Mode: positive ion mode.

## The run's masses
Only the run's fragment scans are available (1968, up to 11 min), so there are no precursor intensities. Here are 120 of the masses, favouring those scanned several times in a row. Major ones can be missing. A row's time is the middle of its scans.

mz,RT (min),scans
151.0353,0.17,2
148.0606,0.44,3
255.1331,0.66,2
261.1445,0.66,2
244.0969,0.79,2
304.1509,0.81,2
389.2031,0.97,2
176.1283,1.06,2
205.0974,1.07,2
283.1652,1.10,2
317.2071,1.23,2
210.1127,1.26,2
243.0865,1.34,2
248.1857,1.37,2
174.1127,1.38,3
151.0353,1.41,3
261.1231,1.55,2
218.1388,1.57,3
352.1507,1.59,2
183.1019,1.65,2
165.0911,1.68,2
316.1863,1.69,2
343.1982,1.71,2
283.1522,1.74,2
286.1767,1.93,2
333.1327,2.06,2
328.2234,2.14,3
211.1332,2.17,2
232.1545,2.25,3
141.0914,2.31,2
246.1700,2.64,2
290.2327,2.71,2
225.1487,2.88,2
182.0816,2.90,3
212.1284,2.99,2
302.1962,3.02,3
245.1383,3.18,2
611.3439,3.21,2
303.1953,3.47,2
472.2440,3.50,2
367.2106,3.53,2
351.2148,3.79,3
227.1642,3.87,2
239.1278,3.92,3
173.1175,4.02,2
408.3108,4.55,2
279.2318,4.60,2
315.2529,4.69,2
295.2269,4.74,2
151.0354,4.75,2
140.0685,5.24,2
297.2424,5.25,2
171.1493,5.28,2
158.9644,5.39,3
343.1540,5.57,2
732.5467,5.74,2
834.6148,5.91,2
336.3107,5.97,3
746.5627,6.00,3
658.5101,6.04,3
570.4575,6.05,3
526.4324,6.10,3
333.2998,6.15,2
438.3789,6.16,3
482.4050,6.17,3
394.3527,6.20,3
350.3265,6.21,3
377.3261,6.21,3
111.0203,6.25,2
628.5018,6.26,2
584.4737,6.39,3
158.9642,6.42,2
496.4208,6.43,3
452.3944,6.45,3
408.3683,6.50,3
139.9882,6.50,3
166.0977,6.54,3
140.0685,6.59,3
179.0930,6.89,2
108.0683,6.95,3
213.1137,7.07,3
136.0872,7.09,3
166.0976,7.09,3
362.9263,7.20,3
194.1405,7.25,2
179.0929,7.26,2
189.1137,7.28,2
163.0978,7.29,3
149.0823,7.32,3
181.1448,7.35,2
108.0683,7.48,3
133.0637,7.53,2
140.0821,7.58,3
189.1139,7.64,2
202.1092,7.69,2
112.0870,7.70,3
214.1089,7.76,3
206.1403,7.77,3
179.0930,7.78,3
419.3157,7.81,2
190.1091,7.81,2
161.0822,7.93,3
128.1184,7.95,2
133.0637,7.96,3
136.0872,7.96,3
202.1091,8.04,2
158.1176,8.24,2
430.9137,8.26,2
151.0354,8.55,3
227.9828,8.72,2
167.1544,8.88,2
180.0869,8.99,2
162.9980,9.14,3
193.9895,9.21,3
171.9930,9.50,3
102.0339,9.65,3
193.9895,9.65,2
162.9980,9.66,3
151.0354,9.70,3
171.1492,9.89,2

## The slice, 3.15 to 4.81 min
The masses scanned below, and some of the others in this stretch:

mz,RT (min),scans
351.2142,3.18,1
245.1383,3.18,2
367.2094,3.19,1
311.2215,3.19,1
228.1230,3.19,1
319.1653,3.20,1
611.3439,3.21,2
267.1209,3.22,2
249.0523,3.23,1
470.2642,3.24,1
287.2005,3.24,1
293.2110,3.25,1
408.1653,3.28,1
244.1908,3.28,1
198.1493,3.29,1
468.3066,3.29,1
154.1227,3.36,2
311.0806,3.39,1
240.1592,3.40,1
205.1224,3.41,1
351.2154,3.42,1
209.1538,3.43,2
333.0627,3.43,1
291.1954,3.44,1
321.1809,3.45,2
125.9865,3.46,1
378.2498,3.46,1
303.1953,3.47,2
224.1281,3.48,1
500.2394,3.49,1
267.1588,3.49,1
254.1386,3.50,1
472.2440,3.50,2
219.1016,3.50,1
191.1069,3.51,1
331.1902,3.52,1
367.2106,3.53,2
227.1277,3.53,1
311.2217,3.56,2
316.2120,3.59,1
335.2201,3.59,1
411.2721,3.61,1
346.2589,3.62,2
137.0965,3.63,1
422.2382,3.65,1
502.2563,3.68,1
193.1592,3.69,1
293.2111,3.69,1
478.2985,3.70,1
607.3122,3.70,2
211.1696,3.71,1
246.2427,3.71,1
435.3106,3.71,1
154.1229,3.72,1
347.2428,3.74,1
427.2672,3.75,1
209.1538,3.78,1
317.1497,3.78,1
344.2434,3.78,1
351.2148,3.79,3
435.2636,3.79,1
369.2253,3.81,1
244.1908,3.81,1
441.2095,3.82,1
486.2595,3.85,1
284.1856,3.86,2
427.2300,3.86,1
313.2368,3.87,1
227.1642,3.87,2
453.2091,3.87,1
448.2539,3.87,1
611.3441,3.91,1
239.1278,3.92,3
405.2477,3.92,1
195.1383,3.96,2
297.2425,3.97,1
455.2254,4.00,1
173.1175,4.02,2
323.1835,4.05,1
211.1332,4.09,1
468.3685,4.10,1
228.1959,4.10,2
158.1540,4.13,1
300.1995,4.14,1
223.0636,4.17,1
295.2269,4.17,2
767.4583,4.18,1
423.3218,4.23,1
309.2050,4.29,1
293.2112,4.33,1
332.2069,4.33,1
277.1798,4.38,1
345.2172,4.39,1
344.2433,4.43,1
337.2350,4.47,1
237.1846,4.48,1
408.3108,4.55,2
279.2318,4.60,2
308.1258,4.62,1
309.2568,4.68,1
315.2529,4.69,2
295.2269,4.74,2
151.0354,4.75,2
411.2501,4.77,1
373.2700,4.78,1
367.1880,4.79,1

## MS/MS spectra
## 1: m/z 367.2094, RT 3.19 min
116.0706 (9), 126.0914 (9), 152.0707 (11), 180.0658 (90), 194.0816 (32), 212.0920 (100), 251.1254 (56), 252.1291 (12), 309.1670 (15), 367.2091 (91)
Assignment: Best ion formula, uncertain: C18H32NaO6+. This scan alone may not settle the call. Some main peaks are unassigned, so the spectrum may be mixed.

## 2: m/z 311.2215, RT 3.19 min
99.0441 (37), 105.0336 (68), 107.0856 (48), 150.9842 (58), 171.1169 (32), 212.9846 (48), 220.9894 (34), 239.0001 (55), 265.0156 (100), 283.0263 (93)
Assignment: Best ion formula, uncertain: C18H31O4+. This scan alone may not settle the call.
Peaks:
99.0441 C5H7O2+
105.0336 C7H5O+
107.0856 C8H11+
171.1169 C13H15+

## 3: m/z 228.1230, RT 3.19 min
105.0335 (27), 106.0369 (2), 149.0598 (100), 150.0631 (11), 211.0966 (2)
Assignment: Likely 2-(2-Hydroxyethoxy)ethyl benzoate, O=C(OCCOCCO)c1ccccc1 (C11H14O4, [M+NH4]+).
Peaks:
105.0335 C7H5O+ benzoyl
149.0598 C9H9O2+ (*CCOC(=O)c1ccccc1)
Possible structures for C11H14O4 [M+NH4]+ (probability):
2-(2-Hydroxyethoxy)ethyl benzoate, O=C(OCCOCCO)c1ccccc1: 0.82
something else: 0.18

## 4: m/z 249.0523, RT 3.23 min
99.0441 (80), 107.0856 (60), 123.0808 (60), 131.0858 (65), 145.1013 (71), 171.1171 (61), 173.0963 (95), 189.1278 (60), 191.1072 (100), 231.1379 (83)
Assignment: Elutes with scan 3, and the two masses fit one molecule, C11H14O4, as [M+NH4]+ there and [M+K]+ here. So this ion is probably C11H14KO4+.
Peaks:
99.0441 C5H7O2+
107.0856 C8H11+
123.0808 C8H11O+
131.0858 C10H11+

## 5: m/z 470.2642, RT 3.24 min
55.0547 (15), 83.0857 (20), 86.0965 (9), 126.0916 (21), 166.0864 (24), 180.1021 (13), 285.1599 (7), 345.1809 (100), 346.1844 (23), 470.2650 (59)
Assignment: Best ion formula, uncertain: C26H36N3O5+. Possibly formed in the source.
Peaks:
55.0547 C4H7+
83.0857 C6H11+
86.0965 C5H12N+
126.0916 C7H12NO+
166.0864 C9H12NO2+
180.1021 C10H14NO2+
285.1599 C17H21N2O2+
345.1809 C19H25N2O4+
470.2650 C26H36N3O5+ precursor

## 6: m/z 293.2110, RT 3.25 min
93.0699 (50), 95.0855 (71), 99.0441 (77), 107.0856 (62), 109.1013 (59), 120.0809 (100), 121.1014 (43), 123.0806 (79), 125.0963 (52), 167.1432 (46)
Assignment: Low-mass fragments fit 167.1432 C11H19O+, 125.0963 C8H13O+, 123.0806 C8H11O+, 121.1014 C9H13+, 109.1013 C8H13+, 107.0856 C8H11+, 99.0441 C5H7O2+, 95.0855 C7H11+, 93.0699 C7H9+.

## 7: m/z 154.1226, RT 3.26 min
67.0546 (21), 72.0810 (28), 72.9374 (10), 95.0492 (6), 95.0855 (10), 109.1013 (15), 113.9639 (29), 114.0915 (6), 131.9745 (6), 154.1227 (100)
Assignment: Best ion formula, uncertain: C9H16NO+.
Peaks:
67.0546 C5H7+
72.0810 C4H10N+
95.0492 C6H7O+
95.0855 C7H11+
109.1013 C8H13+
114.0915 C6H12NO+
154.1227 C9H16NO+ precursor

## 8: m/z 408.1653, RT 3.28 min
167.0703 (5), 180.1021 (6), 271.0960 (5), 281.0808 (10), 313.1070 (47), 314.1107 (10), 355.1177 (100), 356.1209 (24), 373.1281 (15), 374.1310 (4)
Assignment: Tentatively COc1cc(CCC(=O)O)cc(-c2cc(CCC(=O)O)cc(OC)c2O)c1O (C20H22O8, [M+NH4]+).
Peaks:
167.0703 C9H11O3+
180.1021 C10H14NO2+
271.0960 C16H15O4+
281.0808 C17H13O4+
313.1070 C18H17O5+
355.1177 C20H19O6+
373.1281 C20H21O7+
Possible structures for C20H22O8 [M+NH4]+ (probability):
COc1cc(CCC(=O)O)cc(-c2cc(CCC(=O)O)cc(OC)c2O)c1O: 0.64
something else: 0.36

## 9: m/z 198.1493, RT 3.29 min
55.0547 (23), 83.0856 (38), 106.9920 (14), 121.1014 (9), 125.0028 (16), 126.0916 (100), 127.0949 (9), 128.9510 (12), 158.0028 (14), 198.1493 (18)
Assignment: Best ion formula, uncertain: C11H20NO2+.
Peaks:
55.0547 C4H7+
83.0856 C6H11+
121.1014 C9H13+
126.0916 C7H12NO+
198.1493 C11H20NO2+ precursor

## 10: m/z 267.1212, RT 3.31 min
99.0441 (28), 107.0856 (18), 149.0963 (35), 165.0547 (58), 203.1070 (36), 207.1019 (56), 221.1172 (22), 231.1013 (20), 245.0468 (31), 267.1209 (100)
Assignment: Neutral losses: 2 H2O to 231.1013, CH2O2 to 221.1172. Low-mass fragments fit 149.0963 C10H13O+, 107.0856 C8H11+, 99.0441 C5H7O2+.

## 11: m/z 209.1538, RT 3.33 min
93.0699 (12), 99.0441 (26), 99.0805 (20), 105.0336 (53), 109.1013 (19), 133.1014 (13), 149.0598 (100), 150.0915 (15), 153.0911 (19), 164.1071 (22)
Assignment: Ion C13H21O2+, likely [M+H]+ of C13H20O2; structure open.
Peaks:
93.0699 C7H9+
99.0441 C5H7O2+
99.0805 C6H11O+
105.0336 C7H5O+
109.1013 C8H13+
133.1014 C10H13+
153.0911 C9H13O2+

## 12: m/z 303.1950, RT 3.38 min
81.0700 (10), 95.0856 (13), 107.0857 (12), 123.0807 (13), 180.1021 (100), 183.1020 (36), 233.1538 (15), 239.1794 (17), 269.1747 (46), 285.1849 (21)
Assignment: Best ion formula, uncertain: C19H27O3+. This scan alone may not settle the call. Some main peaks are unassigned, so the spectrum may be mixed.

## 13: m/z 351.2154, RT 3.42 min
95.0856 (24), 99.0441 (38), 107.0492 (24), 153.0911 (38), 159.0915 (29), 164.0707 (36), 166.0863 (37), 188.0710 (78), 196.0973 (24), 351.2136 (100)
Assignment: Low-mass fragments fit 159.0915 C10H11N2+, 107.0492 C7H7O+, 99.0441 C5H7O2+, 95.0856 C7H11+.

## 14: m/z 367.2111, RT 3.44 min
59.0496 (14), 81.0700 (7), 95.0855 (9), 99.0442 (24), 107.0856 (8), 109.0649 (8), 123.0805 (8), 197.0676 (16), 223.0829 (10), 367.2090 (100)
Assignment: Low-mass fragments fit 123.0805 C8H11O+, 109.0649 C7H9O+, 107.0856 C8H11+, 99.0442 C5H7O2+, 95.0855 C7H11+, 81.0700 C6H9+, 59.0496 C3H7O+.

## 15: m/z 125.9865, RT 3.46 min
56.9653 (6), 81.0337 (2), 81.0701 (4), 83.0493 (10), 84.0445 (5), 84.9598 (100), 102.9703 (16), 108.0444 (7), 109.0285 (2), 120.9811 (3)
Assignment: Probably not a sample metabolite as such: calcium adduct ion, CaC3H4NO2+.

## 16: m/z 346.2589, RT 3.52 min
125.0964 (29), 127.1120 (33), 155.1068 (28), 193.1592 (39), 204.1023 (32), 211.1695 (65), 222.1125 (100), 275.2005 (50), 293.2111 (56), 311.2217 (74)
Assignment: Composition C18H36NO5+; not identified further.
Peaks:
125.0964 C8H13O+
127.1120 C8H15O+
155.1068 C9H15O2+
211.1695 C13H23O2+
275.2005 C18H27O2+
293.2111 C18H29O3+
311.2217 C18H31O4+

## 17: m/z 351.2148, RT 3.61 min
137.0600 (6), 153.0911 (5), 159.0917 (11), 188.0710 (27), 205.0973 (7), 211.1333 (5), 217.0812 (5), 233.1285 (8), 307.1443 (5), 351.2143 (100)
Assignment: Best ion formula, uncertain: C18H32NaO5+. This scan alone may not settle the call.

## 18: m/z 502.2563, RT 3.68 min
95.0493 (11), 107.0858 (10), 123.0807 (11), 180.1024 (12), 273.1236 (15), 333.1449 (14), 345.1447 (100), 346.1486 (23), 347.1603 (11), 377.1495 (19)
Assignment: Best ion formula, uncertain: C26H36N3O7+. This scan alone may not settle the call.
Peaks:
95.0493 C6H7O+
107.0858 C8H11+
123.0807 C8H11O+
180.1024 C10H14NO2+
273.1236 C15H17N2O3+
333.1449 C17H21N2O5+
345.1447 C18H21N2O5+
347.1603 C18H23N2O5+

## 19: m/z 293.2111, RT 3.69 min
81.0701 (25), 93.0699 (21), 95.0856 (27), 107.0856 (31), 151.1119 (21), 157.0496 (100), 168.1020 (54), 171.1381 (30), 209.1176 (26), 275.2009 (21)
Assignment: Composition C18H29O3+; not identified further.
Peaks:
81.0701 C6H9+
93.0699 C7H9+
95.0856 C7H11+
107.0856 C8H11+
151.1119 C10H15O+
171.1381 C10H19O2+
209.1176 C12H17O3+
275.2009 C18H27O2+

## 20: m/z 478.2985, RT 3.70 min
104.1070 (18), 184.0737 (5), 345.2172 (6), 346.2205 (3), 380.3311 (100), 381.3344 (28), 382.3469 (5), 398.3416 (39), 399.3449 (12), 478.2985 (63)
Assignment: Best ion formula, uncertain: C27H44NO4S+.
Peaks:
104.1070 C5H14NO+
380.3311 C27H42N+
382.3469 C27H44N+
398.3416 C27H44NO+
478.2985 C27H44NO4S+ precursor

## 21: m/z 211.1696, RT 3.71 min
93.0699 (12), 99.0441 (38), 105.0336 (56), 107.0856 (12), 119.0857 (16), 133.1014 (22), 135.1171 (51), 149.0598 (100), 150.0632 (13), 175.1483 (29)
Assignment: Ion C13H23O2+, likely [M+H]+ of C13H22O2; structure open.
Peaks:
93.0699 C7H9+
99.0441 C5H7O2+
107.0856 C8H11+
133.1014 C10H13+
135.1171 C10H15+
175.1483 C13H19+

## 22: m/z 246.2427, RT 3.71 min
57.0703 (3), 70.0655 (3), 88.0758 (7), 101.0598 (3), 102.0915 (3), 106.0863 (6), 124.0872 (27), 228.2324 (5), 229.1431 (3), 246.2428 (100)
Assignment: Composition C14H32NO2+; not identified further. Class: Fatty Acyls.
Peaks:
57.0703 C4H9+
101.0598 C5H9O2+
228.2324 C14H30NO+
246.2428 C14H32NO2+ precursor

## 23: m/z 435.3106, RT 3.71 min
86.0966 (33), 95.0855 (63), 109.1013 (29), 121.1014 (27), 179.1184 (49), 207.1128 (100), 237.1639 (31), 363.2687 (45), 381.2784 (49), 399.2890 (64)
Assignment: Neutral losses: 2 H2O to 399.2890, 3 H2O to 381.2784. Low-mass fragments fit 121.1014 C9H13+, 109.1013 C8H13+, 95.0855 C7H11+, 86.0966 C5H12N+.

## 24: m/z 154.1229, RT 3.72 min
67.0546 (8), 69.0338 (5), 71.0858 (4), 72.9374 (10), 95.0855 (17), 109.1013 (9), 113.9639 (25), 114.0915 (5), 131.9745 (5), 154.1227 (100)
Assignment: Best ion formula, uncertain: C9H16NO+.
Peaks:
67.0546 C5H7+
69.0338 C4H5O+
71.0858 C5H11+
95.0855 C7H11+
109.1013 C8H13+
114.0915 C6H12NO+
154.1227 C9H16NO+ precursor

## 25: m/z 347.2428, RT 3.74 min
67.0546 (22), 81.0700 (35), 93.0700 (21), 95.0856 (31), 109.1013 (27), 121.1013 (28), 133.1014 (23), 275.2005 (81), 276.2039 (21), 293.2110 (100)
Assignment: Ion C18H35O6+, likely [M+H]+ of C18H34O6; structure open.
Peaks:
67.0546 C5H7+
81.0700 C6H9+
93.0700 C7H9+
95.0856 C7H11+
109.1013 C8H13+
121.1013 C9H13+
133.1014 C10H13+
275.2005 C18H27O2+
293.2110 C18H29O3+

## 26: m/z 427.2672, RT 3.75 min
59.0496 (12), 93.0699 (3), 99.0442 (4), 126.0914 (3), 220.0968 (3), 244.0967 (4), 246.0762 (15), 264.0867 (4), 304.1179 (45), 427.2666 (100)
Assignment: Best ion formula, uncertain: C21H40NaO7+. This ion alone may not settle the call.

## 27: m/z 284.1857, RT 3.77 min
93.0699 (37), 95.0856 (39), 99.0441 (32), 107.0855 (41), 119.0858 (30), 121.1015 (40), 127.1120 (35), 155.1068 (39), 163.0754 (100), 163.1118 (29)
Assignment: Ion C15H26NO4+, likely [M+NH4]+ of C15H22O4; structure open.
Peaks:
93.0699 C7H9+
95.0856 C7H11+
99.0441 C5H7O2+
107.0855 C8H11+
119.0858 C9H11+
121.1015 C9H13+
127.1120 C8H15O+
155.1068 C9H15O2+
163.1118 C11H15O+

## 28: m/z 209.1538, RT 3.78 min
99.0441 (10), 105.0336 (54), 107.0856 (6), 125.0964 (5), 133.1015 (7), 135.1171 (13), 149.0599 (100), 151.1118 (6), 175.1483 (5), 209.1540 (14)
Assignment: Best ion formula, uncertain: C13H21O2+. Some main peaks are unassigned, so the spectrum may be mixed.

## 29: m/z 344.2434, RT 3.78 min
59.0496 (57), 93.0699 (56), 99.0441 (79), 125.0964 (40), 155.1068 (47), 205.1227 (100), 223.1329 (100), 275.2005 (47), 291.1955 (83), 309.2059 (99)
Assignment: Ion C18H34NO5+, likely [M+NH4]+ of C18H30O5; structure open.
Peaks:
59.0496 C3H7O+
93.0699 C7H9+
99.0441 C5H7O2+
125.0964 C8H13O+
155.1068 C9H15O2+
291.1955 C18H27O3+
309.2059 C18H29O4+

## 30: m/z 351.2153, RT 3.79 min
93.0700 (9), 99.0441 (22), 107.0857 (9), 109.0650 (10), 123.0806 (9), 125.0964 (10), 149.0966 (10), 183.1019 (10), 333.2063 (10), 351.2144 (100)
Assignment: Neutral losses: H2O to 333.2063. Low-mass fragments fit 149.0966 C10H13O+, 125.0964 C8H13O+, 123.0806 C8H11O+, 109.0650 C7H9O+, 107.0857 C8H11+, 99.0441 C5H7O2+, 93.0700 C7H9+.

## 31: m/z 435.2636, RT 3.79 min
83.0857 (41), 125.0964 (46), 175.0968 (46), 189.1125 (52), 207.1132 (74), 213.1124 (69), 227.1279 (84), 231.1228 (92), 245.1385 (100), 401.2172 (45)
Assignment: Formula candidates: C19H39N4O5S+, score 0.11. Low-mass fragments fit 125.0964 C8H13O+, 83.0857 C6H11+.

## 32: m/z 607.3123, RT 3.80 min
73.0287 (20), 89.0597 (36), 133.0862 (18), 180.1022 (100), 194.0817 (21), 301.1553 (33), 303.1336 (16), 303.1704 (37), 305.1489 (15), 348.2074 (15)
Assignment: Ion C33H43N4O7+, likely [M+H]+ of C33H42N4O7; structure open.
Peaks:
73.0287 C3H5O2+
180.1022 C10H14NO2+
194.0817 C10H12NO3+
301.1553 C17H21N2O3+
303.1336 C16H19N2O4+
303.1704 C17H23N2O3+
348.2074 C22H26N3O+

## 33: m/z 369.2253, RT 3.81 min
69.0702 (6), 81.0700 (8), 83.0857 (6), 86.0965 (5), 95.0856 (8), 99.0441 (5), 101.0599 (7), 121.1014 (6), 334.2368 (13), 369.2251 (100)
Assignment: Appears at about the same time as scan 25, and the two masses fit one molecule, C18H34O6, as [M+H]+ there and [M+Na]+ here. From this scan alone: Low-mass fragments fit 121.1014 C9H13+, 101.0599 C5H9O2+, 99.0441 C5H7O2+, 95.0856 C7H11+, 86.0965 C5H12N+, 83.0857 C6H11+, 81.0700 C6H9+, 69.0702 C5H9+.

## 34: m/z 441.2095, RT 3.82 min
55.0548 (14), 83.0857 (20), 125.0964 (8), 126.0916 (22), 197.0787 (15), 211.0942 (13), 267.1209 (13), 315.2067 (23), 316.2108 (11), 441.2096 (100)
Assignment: Low-mass fragments fit 126.0916 C7H12NO+, 125.0964 C8H13O+, 83.0857 C6H11+, 55.0548 C4H7+.

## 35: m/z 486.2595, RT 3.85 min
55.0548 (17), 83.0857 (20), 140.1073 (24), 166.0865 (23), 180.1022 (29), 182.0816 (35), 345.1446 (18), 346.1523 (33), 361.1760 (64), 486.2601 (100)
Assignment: Ion C26H36N3O6+, likely [M+H]+ of C26H35N3O6; structure open.
Peaks:
55.0548 C4H7+
83.0857 C6H11+
140.1073 C8H14NO+
166.0865 C9H12NO2+
180.1022 C10H14NO2+
182.0816 C9H12NO3+
345.1446 C18H21N2O5+
346.1523 C18H22N2O5+•
361.1760 C19H25N2O5+
486.2601 C26H36N3O6+ precursor

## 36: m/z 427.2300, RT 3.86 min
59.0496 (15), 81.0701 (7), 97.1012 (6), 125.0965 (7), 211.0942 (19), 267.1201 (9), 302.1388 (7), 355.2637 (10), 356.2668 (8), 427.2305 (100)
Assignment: Ion C20H36NaO8+, likely [M+Na]+ of C20H36O8; structure open.
Peaks:
59.0496 C3H7O+
81.0701 C6H9+
97.1012 C7H13+
125.0965 C8H13O+
211.0942 C9H16NaO4+
267.1201 C12H20NaO5+
427.2305 C20H36NaO8+ precursor

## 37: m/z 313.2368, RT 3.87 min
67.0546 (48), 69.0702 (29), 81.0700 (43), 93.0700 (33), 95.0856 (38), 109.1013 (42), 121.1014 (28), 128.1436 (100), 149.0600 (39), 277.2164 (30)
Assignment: Ion C18H33O4+, likely [M+H]+ of C18H32O4; structure open.
Peaks:
67.0546 C5H7+
69.0702 C5H9+
81.0700 C6H9+
93.0700 C7H9+
95.0856 C7H11+
109.1013 C8H13+
121.1014 C9H13+
149.0600 C9H9O2+
277.2164 C18H29O2+

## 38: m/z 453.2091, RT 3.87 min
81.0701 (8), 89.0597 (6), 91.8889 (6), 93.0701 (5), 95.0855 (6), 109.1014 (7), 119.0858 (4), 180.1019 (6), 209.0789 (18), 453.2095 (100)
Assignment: Low-mass fragments fit 119.0858 C9H11+, 109.1014 C8H13+, 95.0855 C7H11+, 93.0701 C7H9+, 89.0597 C4H9O2+, 81.0701 C6H9+.

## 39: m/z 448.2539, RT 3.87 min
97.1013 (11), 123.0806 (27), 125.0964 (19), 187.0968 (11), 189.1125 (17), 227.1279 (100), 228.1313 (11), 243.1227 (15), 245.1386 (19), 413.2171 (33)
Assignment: Best ion formula, uncertain: C21H38NO9+.
Peaks:
97.1013 C7H13+
123.0806 C8H11O+
125.0964 C8H13O+
187.0968 C9H15O4+
189.1125 C9H17O4+
227.1279 C12H19O4+
243.1227 C12H19O5+
245.1386 C12H21O5+
413.2171 C21H33O8+

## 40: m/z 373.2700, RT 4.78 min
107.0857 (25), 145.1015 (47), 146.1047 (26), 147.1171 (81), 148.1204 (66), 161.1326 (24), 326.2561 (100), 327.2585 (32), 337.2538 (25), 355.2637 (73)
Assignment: Low-mass fragments fit 161.1326 C12H17+, 147.1171 C11H15+, 145.1015 C11H13+, 107.0857 C8H11+.

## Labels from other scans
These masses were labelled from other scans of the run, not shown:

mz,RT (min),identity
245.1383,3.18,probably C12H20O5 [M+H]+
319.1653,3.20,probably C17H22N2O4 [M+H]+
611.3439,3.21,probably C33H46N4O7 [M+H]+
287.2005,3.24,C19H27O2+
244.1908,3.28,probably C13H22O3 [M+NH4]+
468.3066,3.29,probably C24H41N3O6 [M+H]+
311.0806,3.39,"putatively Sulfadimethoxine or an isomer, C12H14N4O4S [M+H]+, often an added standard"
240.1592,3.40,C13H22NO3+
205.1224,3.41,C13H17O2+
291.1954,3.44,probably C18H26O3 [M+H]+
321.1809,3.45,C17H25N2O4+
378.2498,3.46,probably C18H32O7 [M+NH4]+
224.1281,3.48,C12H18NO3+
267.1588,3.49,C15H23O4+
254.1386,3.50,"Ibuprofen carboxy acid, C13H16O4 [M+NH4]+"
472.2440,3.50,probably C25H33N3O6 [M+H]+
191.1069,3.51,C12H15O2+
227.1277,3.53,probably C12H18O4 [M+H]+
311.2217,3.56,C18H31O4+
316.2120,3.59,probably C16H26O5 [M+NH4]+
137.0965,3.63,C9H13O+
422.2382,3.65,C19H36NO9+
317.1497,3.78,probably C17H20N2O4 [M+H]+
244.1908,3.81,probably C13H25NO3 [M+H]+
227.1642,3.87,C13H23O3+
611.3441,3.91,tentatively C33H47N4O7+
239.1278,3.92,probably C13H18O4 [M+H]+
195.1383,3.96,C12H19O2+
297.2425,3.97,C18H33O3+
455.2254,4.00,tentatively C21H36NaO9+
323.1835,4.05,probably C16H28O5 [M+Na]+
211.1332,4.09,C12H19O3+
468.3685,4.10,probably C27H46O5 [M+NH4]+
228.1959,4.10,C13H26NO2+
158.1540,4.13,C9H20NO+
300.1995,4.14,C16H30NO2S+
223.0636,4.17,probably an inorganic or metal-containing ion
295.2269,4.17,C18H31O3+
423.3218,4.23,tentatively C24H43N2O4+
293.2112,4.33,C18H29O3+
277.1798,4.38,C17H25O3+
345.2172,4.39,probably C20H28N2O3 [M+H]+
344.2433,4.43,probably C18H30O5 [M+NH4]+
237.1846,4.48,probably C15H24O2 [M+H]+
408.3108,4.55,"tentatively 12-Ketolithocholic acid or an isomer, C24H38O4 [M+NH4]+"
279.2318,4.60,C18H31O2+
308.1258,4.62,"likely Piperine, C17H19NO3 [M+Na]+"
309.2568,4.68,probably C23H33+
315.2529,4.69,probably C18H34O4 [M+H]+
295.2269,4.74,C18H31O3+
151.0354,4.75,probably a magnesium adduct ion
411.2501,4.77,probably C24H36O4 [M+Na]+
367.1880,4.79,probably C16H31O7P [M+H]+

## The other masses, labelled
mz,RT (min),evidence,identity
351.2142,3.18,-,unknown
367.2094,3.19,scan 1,tentatively C18H32NaO6+ (the spectrum may be mixed)
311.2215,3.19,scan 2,tentatively C18H31O4+
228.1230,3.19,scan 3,"likely 2-(2-Hydroxyethoxy)ethyl benzoate, C11H14O4 [M+NH4]+, usually a lab contaminant"
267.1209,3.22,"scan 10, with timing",probably [M+Na]+ of the molecule that gives 245.1383 (C12H20O5)
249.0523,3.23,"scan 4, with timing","probably [M+K]+ of the molecule that gives 228.1230 (likely 2-(2-Hydroxyethoxy)ethyl benzoate), usually a lab contaminant"
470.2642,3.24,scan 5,tentatively C26H36N3O5+
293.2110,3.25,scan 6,unknown
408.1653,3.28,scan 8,"tentatively COc1cc(CCC(=O)O)cc(-c2cc(CCC(=O)O)cc(OC)c2O)c1O, C20H22O8 [M+NH4]+"
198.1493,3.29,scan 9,tentatively C11H20NO2+
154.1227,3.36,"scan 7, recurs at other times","tentatively C9H16NO+ (perhaps background, or a peak's tail)"
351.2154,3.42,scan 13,unknown
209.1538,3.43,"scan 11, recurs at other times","probably C13H20O2 [M+H]+ (perhaps background, or a peak's tail)"
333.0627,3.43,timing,"probably [M+Na]+ of the molecule that gives 311.0806 (putatively Sulfadimethoxine or an isomer), often an added standard"
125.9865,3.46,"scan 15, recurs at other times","probably a calcium adduct ion (perhaps background, or a peak's tail)"
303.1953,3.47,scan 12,tentatively C19H27O3+ (the spectrum may be mixed)
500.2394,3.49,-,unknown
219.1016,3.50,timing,probably [M+H-H2O]+ of the molecule that gives 254.1386 (Ibuprofen carboxy acid)
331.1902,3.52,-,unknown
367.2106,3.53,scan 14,unknown
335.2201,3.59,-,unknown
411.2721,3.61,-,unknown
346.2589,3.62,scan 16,C18H36NO5+
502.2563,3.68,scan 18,tentatively C26H36N3O7+
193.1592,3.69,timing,probably [M+H-H2O]+ of the molecule that gives 211.1696 (C13H22O2)
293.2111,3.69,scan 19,C18H29O3+
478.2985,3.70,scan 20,tentatively C27H44NO4S+
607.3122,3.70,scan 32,probably C33H42N4O7 [M+H]+
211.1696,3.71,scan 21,probably C13H22O2 [M+H]+
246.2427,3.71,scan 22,C14H32NO2+
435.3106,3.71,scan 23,unknown
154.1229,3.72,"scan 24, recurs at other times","tentatively C9H16NO+ (perhaps background, or a peak's tail)"
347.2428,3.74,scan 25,probably C18H34O6 [M+H]+
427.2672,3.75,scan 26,tentatively C21H40NaO7+
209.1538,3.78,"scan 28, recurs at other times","tentatively C13H21O2+ (the spectrum may be mixed) (perhaps background, or a peak's tail)"
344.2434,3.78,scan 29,probably C18H30O5 [M+NH4]+
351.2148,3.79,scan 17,tentatively C18H32NaO5+
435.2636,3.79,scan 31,unknown
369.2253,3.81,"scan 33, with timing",probably [M+Na]+ of the molecule that gives 347.2428 (C18H34O6)
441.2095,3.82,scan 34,unknown
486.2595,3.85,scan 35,probably C26H35N3O6 [M+H]+
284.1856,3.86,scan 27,probably C15H22O4 [M+NH4]+
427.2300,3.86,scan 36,probably C20H36O8 [M+Na]+
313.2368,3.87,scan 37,probably C18H32O4 [M+H]+
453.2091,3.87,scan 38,unknown
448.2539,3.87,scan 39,tentatively C21H38NO9+
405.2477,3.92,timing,probably [M+H]+ of the molecule that gives 427.2300 (C20H36O8)
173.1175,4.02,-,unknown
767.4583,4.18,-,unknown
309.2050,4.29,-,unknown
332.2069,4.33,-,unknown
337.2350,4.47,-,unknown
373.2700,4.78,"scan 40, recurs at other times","unknown (perhaps background, or a peak's tail)"

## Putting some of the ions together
- At 3.18 min, 2 masses probably come from one molecule, C12H20O5: 245.1383 [M+H]+ and 267.1209 [M+Na]+.
- At 3.19 min, 2 masses probably come from one molecule, likely 2-(2-Hydroxyethoxy)ethyl benzoate (C11H14O4), usually a lab contaminant: 228.1230 [M+NH4]+ and 249.0523 [M+K]+.
- At 3.39 min, 2 masses probably come from one molecule, putatively Sulfadimethoxine or an isomer (C12H14N4O4S), often an added standard: 311.0806 [M+H]+ and 333.0627 [M+Na]+.
- At 3.50 min, 2 masses probably come from one molecule, Ibuprofen carboxy acid (C13H16O4): 254.1386 [M+NH4]+ and 219.1016 [M+H-H2O]+.
- At 3.71 min, 2 masses probably come from one molecule, C13H22O2: 211.1696 [M+H]+ and 193.1592 [M+H-H2O]+.
- At 3.74 min, 2 masses probably come from one molecule, C18H34O6: 347.2428 [M+H]+ and 369.2253 [M+Na]+.
- At 3.86 min, 2 masses probably come from one molecule, C20H36O8: 427.2300 [M+Na]+ and 405.2477 [M+H]+.